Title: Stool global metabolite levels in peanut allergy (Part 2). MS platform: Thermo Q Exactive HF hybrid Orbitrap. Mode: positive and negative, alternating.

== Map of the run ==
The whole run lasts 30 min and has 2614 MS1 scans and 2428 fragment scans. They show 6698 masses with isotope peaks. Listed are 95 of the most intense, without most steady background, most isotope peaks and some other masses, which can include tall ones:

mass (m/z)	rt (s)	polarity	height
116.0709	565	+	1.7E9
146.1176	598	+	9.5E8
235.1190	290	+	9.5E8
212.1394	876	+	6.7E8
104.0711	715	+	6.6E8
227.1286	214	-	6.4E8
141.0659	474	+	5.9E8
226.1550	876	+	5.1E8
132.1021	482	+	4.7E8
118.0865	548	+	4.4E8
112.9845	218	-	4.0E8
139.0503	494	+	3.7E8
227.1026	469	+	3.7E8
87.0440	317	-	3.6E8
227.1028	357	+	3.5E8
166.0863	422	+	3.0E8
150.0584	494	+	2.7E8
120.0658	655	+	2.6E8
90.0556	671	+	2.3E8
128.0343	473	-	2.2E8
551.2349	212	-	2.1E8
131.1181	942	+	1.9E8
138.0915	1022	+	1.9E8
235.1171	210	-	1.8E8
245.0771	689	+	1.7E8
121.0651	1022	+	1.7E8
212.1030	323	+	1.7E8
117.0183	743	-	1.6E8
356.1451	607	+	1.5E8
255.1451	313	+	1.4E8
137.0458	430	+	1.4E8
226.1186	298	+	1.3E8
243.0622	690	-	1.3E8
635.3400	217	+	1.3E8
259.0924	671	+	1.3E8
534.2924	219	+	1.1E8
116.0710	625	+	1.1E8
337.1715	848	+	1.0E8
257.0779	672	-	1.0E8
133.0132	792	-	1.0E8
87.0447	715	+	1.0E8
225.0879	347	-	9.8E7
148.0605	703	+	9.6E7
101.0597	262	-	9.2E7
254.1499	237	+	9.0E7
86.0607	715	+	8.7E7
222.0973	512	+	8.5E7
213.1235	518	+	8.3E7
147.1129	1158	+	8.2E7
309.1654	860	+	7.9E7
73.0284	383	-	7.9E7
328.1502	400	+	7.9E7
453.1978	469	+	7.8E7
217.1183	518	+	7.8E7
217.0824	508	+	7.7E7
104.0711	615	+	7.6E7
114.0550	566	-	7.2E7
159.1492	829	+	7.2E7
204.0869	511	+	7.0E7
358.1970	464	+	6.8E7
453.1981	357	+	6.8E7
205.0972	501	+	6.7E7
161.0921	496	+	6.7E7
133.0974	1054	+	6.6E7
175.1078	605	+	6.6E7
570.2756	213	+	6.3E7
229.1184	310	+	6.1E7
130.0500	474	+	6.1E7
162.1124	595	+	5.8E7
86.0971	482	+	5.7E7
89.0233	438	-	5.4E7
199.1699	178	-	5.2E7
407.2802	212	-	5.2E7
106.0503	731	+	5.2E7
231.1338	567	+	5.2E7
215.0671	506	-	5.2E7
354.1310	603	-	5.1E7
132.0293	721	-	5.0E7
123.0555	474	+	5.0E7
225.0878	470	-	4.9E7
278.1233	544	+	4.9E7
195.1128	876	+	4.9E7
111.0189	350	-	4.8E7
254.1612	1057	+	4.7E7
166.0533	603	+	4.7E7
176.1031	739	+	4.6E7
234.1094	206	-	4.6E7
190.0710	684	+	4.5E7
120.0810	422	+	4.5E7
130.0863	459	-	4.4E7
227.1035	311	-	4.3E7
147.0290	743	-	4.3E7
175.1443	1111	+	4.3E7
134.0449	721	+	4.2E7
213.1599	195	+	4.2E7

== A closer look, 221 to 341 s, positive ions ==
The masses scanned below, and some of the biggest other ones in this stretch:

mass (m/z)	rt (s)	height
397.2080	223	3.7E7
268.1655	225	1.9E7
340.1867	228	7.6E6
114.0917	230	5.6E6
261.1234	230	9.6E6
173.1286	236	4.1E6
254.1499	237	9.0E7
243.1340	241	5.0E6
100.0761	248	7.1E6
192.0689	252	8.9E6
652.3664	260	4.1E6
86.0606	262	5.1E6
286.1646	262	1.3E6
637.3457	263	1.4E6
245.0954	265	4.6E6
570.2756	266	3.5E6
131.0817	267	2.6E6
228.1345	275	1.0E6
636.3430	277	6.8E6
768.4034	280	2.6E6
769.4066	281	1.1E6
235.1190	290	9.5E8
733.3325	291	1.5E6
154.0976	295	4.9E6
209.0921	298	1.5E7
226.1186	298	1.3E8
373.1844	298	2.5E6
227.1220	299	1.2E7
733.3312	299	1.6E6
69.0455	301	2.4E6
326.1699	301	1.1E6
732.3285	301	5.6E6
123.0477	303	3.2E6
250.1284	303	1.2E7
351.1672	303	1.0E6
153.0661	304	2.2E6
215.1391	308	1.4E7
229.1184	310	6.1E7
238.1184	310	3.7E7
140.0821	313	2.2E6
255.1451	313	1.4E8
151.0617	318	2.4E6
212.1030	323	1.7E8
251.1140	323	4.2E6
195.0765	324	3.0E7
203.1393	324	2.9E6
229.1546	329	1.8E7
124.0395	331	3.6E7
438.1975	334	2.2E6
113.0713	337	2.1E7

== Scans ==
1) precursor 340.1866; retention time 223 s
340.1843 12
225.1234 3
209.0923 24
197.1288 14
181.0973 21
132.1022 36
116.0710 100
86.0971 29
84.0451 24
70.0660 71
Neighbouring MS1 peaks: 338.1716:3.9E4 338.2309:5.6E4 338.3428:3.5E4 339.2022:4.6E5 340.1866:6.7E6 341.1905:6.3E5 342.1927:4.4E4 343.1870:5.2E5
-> [M+H]+ of C16H25N3O5; a weak lead is CCC(C)C(NC(=O)C1CCC(=O)N1)C(=O)N1CCCC1C(=O)O or something close to it.
Ranked candidates for C16H25N3O5 [M+H]+:
CCC(C)C(NC(=O)C1CCC(=O)N1)C(=O)N1CCCC1C(=O)O (35%)
CC(C)CC(NC(=O)C1CCC(=O)N1)C(=O)N1CCCC1C(=O)O (11%)
none of these (54%)
Peaks:
70.0660 C4H8N+
84.0451 C4H6NO+
86.0971 C5H12N+
116.0710 C5H10NO2+
132.1022 C6H14NO2+
181.0973 C9H13N2O2+
197.1288 C10H17N2O2+
209.0923 C10H13N2O3+
340.1843 precursor

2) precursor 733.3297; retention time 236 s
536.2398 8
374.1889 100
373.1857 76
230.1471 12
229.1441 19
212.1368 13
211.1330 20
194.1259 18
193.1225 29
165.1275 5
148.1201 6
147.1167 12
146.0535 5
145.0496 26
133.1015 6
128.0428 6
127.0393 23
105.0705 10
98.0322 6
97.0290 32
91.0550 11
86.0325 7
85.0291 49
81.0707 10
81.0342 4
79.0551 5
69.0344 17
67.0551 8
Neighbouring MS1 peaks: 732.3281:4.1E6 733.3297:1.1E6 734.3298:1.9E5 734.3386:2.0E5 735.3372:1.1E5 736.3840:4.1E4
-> C30H54NO19+; most likely C30H50O19 as [M+NH4]+. No structure assigned. The selected precursor is its M+1 isotope peak.

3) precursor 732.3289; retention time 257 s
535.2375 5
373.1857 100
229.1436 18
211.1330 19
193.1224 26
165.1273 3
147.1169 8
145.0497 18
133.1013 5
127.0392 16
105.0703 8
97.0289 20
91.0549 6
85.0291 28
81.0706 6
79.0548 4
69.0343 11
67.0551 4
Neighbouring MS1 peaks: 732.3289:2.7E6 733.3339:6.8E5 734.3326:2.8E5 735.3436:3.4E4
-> C30H54NO19+; most likely C30H50O19 as [M+NH4]+. No structure assigned.
Peaks:
67.0551 C5H7+
69.0343 C4H5O+
79.0548 C6H7+
81.0706 C6H9+
85.0291 C4H5O2+
91.0549 C7H7+
97.0289 C5H5O2+
105.0703 C8H9+
127.0392 C6H7O3+
133.1013 C10H13+
145.0497 C6H9O4+
147.1169 C11H15+
193.1224 C12H17O2+
211.1330 C12H19O3+
229.1436 C12H21O4+
373.1857 C18H29O8+
535.2375 C24H39O13+

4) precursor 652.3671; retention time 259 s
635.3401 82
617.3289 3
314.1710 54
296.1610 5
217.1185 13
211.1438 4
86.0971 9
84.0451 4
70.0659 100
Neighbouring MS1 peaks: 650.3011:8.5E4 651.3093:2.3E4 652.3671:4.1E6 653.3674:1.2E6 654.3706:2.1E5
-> C30H50N7O9+; most likely C30H46N6O9 as [M+NH4]+. No structure assigned. Likely class: Polypeptides.
Ranked candidates for C30H46N6O9 [M+NH4]+:
CC(C)CC(NC(=O)C1CCCN1C(=O)C1CCC(=O)N1)C(=O)N1CCCC1C(=O)N1CCCC1C(=O)NC(C(=O)O)C(C)O (in silico) (7%)
CCC(C)C(NC(=O)C1CCCN1C(=O)C1CCC(=O)N1)C(=O)N1CCCC1C(=O)N1CCCC1C(=O)NC(C(=O)O)C(C)O (in silico) (3%)
none of these (90%)
Peaks:
70.0659 C4H8N+
84.0451 C4H6NO+
86.0971 C5H12N+
211.1438 C11H19N2O2+
217.1185 C9H17N2O4+
296.1610 C14H22N3O4+
314.1710 C14H24N3O5+
635.3401 C30H47N6O9+ loss of NH3

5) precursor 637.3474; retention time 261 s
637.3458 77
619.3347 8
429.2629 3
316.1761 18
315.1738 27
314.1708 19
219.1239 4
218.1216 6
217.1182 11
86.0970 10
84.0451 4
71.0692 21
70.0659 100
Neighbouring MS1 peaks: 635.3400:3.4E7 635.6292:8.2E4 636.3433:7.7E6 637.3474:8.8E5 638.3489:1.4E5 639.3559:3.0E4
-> Ion C29H46FN8O7+; neutral C29H45FN8O7, RDBE 11; structure open.
Peaks:
70.0659 C4H8N+
86.0970 C5H12N+
217.1182 C9H17N2O4+
314.1708 C14H24N3O5+
619.3347 C29H44FN8O6+ loss of H2O
637.3458 precursor

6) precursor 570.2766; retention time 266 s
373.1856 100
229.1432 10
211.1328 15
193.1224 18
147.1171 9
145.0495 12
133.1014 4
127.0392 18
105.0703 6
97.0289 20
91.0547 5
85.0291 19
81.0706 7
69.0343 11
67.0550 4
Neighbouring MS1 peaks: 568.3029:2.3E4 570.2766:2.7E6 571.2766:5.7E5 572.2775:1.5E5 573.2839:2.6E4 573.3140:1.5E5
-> C24H44NO14+; most likely C24H40O14 as [M+NH4]+. No structure assigned.
Peaks:
67.0550 C5H7+
69.0343 C4H5O+
81.0706 C6H9+
85.0291 C4H5O2+
91.0547 C7H7+
97.0289 C5H5O2+
105.0703 C8H9+
127.0392 C6H7O3+
133.1014 C10H13+
145.0495 C6H9O4+
147.1171 C11H15+
193.1224 C12H17O2+
211.1328 C12H19O3+
229.1432 C12H21O4+
373.1856 C18H29O8+

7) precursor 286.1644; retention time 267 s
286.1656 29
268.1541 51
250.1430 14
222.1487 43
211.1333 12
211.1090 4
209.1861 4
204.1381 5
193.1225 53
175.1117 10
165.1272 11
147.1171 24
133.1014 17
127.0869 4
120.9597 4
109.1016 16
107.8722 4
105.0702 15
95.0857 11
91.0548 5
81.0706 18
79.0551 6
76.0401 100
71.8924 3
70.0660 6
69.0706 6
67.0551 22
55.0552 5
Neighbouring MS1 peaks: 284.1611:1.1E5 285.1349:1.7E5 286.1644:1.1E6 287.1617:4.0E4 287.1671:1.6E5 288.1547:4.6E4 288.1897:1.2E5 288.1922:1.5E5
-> A weak lead: FA 12:2;O2 amide of glycine, C14H23NO5, [M+H]+.
Peaks:
55.0552 C4H7+
67.0551 C5H7+
69.0706 C5H9+
70.0660 C4H8N+
76.0401 C2H6NO2+
79.0551 C6H7+
81.0706 C6H9+
91.0548 C7H7+
95.0857 C7H11+
105.0702 C8H9+
109.1016 C8H13+
133.1014 C10H13+
147.1171 C11H15+
165.1272 C11H17O+
175.1117 C12H15O+
193.1225 C12H17O2+ loss of C2H7NO3
204.1381 C13H18NO+
211.1333 C12H19O3+ loss of C2H5NO2
222.1487 C13H20NO2+ loss of CH2O2 + H2O
268.1541 C14H22NO4+ loss of H2O
286.1656 precursor

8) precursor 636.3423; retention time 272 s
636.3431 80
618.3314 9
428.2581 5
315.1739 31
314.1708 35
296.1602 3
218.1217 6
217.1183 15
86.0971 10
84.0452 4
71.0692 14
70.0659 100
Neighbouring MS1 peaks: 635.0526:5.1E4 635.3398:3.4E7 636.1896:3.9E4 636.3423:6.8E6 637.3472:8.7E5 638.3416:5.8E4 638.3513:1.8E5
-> Ion formula probably C30H47N6O9+. The selected precursor is its M+1 isotope peak.

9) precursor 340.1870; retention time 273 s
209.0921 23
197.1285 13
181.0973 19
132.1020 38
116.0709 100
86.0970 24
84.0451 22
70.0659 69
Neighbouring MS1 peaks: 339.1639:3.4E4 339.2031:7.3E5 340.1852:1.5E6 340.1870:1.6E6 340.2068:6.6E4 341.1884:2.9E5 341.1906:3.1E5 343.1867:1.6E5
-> [M+H]+ of C16H25N3O5; a weak lead is CCC(C)C(NC(=O)C1CCC(=O)N1)C(=O)N1CCCC1C(=O)O or something close to it.
Ranked candidates for C16H25N3O5 [M+H]+:
CCC(C)C(NC(=O)C1CCC(=O)N1)C(=O)N1CCCC1C(=O)O (46%)
CC(C)CC(NC(=O)C1CCC(=O)N1)C(=O)N1CCCC1C(=O)O (11%)
none of these (43%)
Peaks:
70.0659 C4H8N+
84.0451 C4H6NO+
86.0970 C5H12N+
116.0709 C5H10NO2+
132.1020 C6H14NO2+
181.0973 C9H13N2O2+
197.1285 C10H17N2O2+
209.0921 C10H13N2O3+

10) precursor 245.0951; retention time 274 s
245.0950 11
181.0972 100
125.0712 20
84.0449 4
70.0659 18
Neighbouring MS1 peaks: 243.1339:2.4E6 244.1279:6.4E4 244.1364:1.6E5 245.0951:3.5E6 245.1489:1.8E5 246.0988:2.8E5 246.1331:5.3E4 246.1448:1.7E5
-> [M+H]+ of C10H16N2O3S; a weak lead is Cyclo(L-Pro-OMet), C[S+]([O-])CCC1NC(=O)C2CCCN2C1=O or something close to it. Likely class: Carboxylic acids and derivatives.
Peaks:
70.0659 C4H8N+
125.0712 C6H9N2O+
181.0972 C9H13N2O2+ loss of CH4OS
245.0950 precursor

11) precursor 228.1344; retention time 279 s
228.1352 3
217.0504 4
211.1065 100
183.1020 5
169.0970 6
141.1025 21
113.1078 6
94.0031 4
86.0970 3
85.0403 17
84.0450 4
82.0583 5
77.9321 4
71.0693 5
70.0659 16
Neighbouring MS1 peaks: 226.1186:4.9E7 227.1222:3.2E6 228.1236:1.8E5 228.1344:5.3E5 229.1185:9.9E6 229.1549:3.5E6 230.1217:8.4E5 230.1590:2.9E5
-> C10H18N3O3+; most likely C10H17N3O3 as [M+H]+. No structure assigned.

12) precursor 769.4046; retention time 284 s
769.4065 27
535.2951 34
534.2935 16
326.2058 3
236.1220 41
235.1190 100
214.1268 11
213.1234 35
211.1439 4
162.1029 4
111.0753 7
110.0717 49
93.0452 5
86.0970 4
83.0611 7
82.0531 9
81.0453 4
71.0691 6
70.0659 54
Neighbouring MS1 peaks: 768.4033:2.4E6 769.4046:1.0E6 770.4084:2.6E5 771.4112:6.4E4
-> Small ions: 110.0717 C5H8N3+, 83.0611 C4H7N2+, 70.0659 C4H8N+. Formula: undetermined. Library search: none.

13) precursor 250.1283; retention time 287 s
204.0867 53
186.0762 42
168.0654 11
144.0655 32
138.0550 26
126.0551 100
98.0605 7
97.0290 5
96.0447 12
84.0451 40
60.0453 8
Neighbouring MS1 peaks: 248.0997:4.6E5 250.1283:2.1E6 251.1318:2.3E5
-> Likely CCOC1OC(CO)C(O)C(O)C1NC(C)=O (C10H19NO6, [M+H]+). Likely class: Organooxygen compounds.
Ranked candidates for C10H19NO6 [M+H]+:
CCOC1OC(CO)C(O)C(O)C1NC(C)=O (70%)
none of these (30%)
Peaks:
60.0453 C2H6NO+
84.0451 C4H6NO+
96.0447 C5H6NO+
97.0290 C5H5O2+
98.0605 C5H8NO+
126.0551 C6H8NO2+
138.0550 C7H8NO2+
144.0655 C6H10NO3+
168.0654 C8H10NO3+
186.0762 C8H12NO4+
204.0867 C8H14NO5+ HexNAc oxonium

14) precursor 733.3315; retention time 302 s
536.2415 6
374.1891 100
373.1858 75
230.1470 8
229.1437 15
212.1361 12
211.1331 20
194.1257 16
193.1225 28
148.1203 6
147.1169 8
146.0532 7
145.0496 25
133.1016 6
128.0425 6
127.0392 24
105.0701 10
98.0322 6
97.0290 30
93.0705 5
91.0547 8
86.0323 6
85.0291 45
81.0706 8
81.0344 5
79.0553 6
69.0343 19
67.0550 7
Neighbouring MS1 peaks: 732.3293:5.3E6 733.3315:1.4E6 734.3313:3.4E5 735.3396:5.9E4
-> C30H54NO19+; most likely C30H50O19 as [M+NH4]+. No structure assigned. The selected precursor is its M+1 isotope peak.

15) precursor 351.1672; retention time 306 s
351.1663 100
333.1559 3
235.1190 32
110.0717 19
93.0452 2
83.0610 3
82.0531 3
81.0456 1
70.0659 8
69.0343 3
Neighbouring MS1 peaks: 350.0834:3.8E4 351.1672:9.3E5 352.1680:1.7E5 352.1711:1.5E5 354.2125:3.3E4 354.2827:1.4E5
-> Losses from the precursor: H2O to 333.1559. Small ions: 110.0717 C5H8N3+, 93.0452 C5H5N2+, 83.0610 C4H7N2+, 70.0659 C4H8N+, 69.0343 C4H5O+. Tentative formulas, best first: C16H23N4O5+ 0.42. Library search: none.

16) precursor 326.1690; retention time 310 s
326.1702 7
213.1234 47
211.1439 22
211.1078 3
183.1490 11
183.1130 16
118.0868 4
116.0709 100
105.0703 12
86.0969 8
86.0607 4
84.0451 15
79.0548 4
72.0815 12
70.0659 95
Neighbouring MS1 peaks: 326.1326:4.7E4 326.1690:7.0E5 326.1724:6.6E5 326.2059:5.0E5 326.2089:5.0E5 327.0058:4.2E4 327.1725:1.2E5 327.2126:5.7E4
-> Small ions: 116.0709 C5H10NO2+, 105.0703 C8H9+, 86.0969 C5H12N+, 84.0451 C4H6NO+, 72.0815 C4H10N+, 70.0659 C4H8N+. Tentative formulas, best first: C13H25N3NaO5+ 0.30. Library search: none. The spectrum may be mixed.

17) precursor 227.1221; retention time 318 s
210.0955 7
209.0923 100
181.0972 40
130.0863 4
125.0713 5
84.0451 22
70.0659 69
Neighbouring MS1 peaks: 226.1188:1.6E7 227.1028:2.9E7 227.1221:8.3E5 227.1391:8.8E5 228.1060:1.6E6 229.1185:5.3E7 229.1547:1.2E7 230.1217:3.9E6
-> C10H16N3O3+; most likely C10H15N3O3 as [M+H]+. No structure assigned. Likely class: Carboxylic acids and derivatives. The selected precursor is its M+1 isotope peak. The spectrum may be mixed.

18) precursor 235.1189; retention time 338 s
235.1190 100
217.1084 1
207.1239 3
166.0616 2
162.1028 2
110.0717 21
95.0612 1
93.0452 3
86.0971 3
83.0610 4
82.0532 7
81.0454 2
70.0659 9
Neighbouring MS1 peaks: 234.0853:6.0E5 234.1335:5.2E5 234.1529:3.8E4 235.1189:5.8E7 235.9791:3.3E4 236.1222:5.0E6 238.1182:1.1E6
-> Cyclo(his-pro), C11H14N4O2, [M+H]+, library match (level 2). SMILES O=C1NC(Cc2cnc[nH]2)C(=O)N2CCCC12. (Organic acids and derivatives / Carboxylic acids and derivatives).
Peaks:
70.0659 C4H8N+
81.0454 C4H5N2+
83.0610 C4H7N2+
93.0452 C5H5N2+
95.0612 C5H7N2+
110.0717 C5H8N3+
162.1028 C9H12N3+ loss of C2H3NO2
166.0616 C7H8N3O2+ loss of C4H7N
207.1239 C10H15N4O+ loss of CO
217.1084 C11H13N4O+ loss of H2O
235.1190 precursor

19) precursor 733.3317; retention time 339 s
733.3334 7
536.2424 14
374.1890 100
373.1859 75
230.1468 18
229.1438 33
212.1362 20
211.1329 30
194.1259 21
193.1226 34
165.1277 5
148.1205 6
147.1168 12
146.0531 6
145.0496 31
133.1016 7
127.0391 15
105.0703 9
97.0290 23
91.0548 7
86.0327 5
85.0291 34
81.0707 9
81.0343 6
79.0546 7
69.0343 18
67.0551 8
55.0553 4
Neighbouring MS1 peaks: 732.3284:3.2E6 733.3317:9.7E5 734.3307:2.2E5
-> C30H54NO19+; most likely C30H50O19 as [M+NH4]+. No structure assigned. The selected precursor is its M+1 isotope peak.

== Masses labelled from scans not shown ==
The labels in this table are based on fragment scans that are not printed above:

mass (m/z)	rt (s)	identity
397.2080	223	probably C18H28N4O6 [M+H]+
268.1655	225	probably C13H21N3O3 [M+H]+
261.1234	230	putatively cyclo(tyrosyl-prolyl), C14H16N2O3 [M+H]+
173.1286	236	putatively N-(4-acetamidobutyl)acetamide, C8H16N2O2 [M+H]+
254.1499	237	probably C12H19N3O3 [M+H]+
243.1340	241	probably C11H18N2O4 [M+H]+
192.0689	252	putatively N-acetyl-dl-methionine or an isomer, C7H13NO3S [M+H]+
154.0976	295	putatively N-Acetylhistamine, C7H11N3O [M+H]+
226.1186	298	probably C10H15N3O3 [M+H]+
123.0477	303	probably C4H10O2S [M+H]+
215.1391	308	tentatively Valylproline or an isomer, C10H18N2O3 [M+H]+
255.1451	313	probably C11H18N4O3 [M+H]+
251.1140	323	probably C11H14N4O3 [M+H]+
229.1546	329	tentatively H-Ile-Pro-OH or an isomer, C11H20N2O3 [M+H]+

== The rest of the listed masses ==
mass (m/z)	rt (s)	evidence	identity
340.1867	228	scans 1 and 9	tentatively CCC(C)C(NC(=O)C1CCC(=O)N1)C(=O)N1CCCC1C(=O)O or an isomer, C16H25N3O5 [M+H]+
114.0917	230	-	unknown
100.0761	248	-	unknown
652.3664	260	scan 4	probably C30H46N6O9 [M+NH4]+
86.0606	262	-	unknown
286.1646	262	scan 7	tentatively FA 12:2;O2 amide of glycine, C14H23NO5 [M+H]+
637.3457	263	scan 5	C29H46FN8O7+
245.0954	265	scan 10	tentatively Cyclo(L-Pro-OMet) or an isomer, C10H16N2O3S [M+H]+
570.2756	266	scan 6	probably C24H40O14 [M+NH4]+
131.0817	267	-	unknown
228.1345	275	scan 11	probably C10H17N3O3 [M+H]+
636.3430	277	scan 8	perhaps an isotope peak of C30H47N6O9+
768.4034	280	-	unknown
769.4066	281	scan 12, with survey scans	probably an isotope peak of 768.4034
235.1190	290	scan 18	putatively Cyclo(his-pro), C11H14N4O2 [M+H]+
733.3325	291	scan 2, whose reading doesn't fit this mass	unknown
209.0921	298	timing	probably [M+H-NH3]+ of the molecule that gives 226.1186 (C10H15N3O3)
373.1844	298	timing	probably an in-source fragment of the molecule that gives 732.3285 (C30H50O19)
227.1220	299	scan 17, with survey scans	probably an isotope peak of 226.1186
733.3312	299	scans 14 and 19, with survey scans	probably an isotope peak of 732.3285
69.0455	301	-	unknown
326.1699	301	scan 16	unknown
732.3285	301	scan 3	probably C30H50O19 [M+NH4]+
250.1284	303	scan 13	likely CCOC1OC(CO)C(O)C(O)C1NC(C)=O, C10H19NO6 [M+H]+
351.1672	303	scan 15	unknown
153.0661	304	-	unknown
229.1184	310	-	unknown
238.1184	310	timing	probably [M+H-NH3]+ of the molecule that gives 255.1451 (C11H18N4O3)
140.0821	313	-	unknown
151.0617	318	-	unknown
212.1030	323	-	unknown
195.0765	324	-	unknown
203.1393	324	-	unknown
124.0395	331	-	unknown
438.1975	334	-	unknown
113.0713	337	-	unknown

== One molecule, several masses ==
- At 298 s, 2 masses probably come from one molecule, C10H15N3O3: 226.1186 [M+H]+ and 209.0921 [M+H-NH3]+.
- At 301 s, 2 masses probably come from one molecule, C30H50O19: 732.3285 [M+NH4]+ and 373.1844 fragment.
- At 313 s, 2 masses probably come from one molecule, C11H18N4O3: 255.1451 [M+H]+ and 238.1184 [M+H-NH3]+.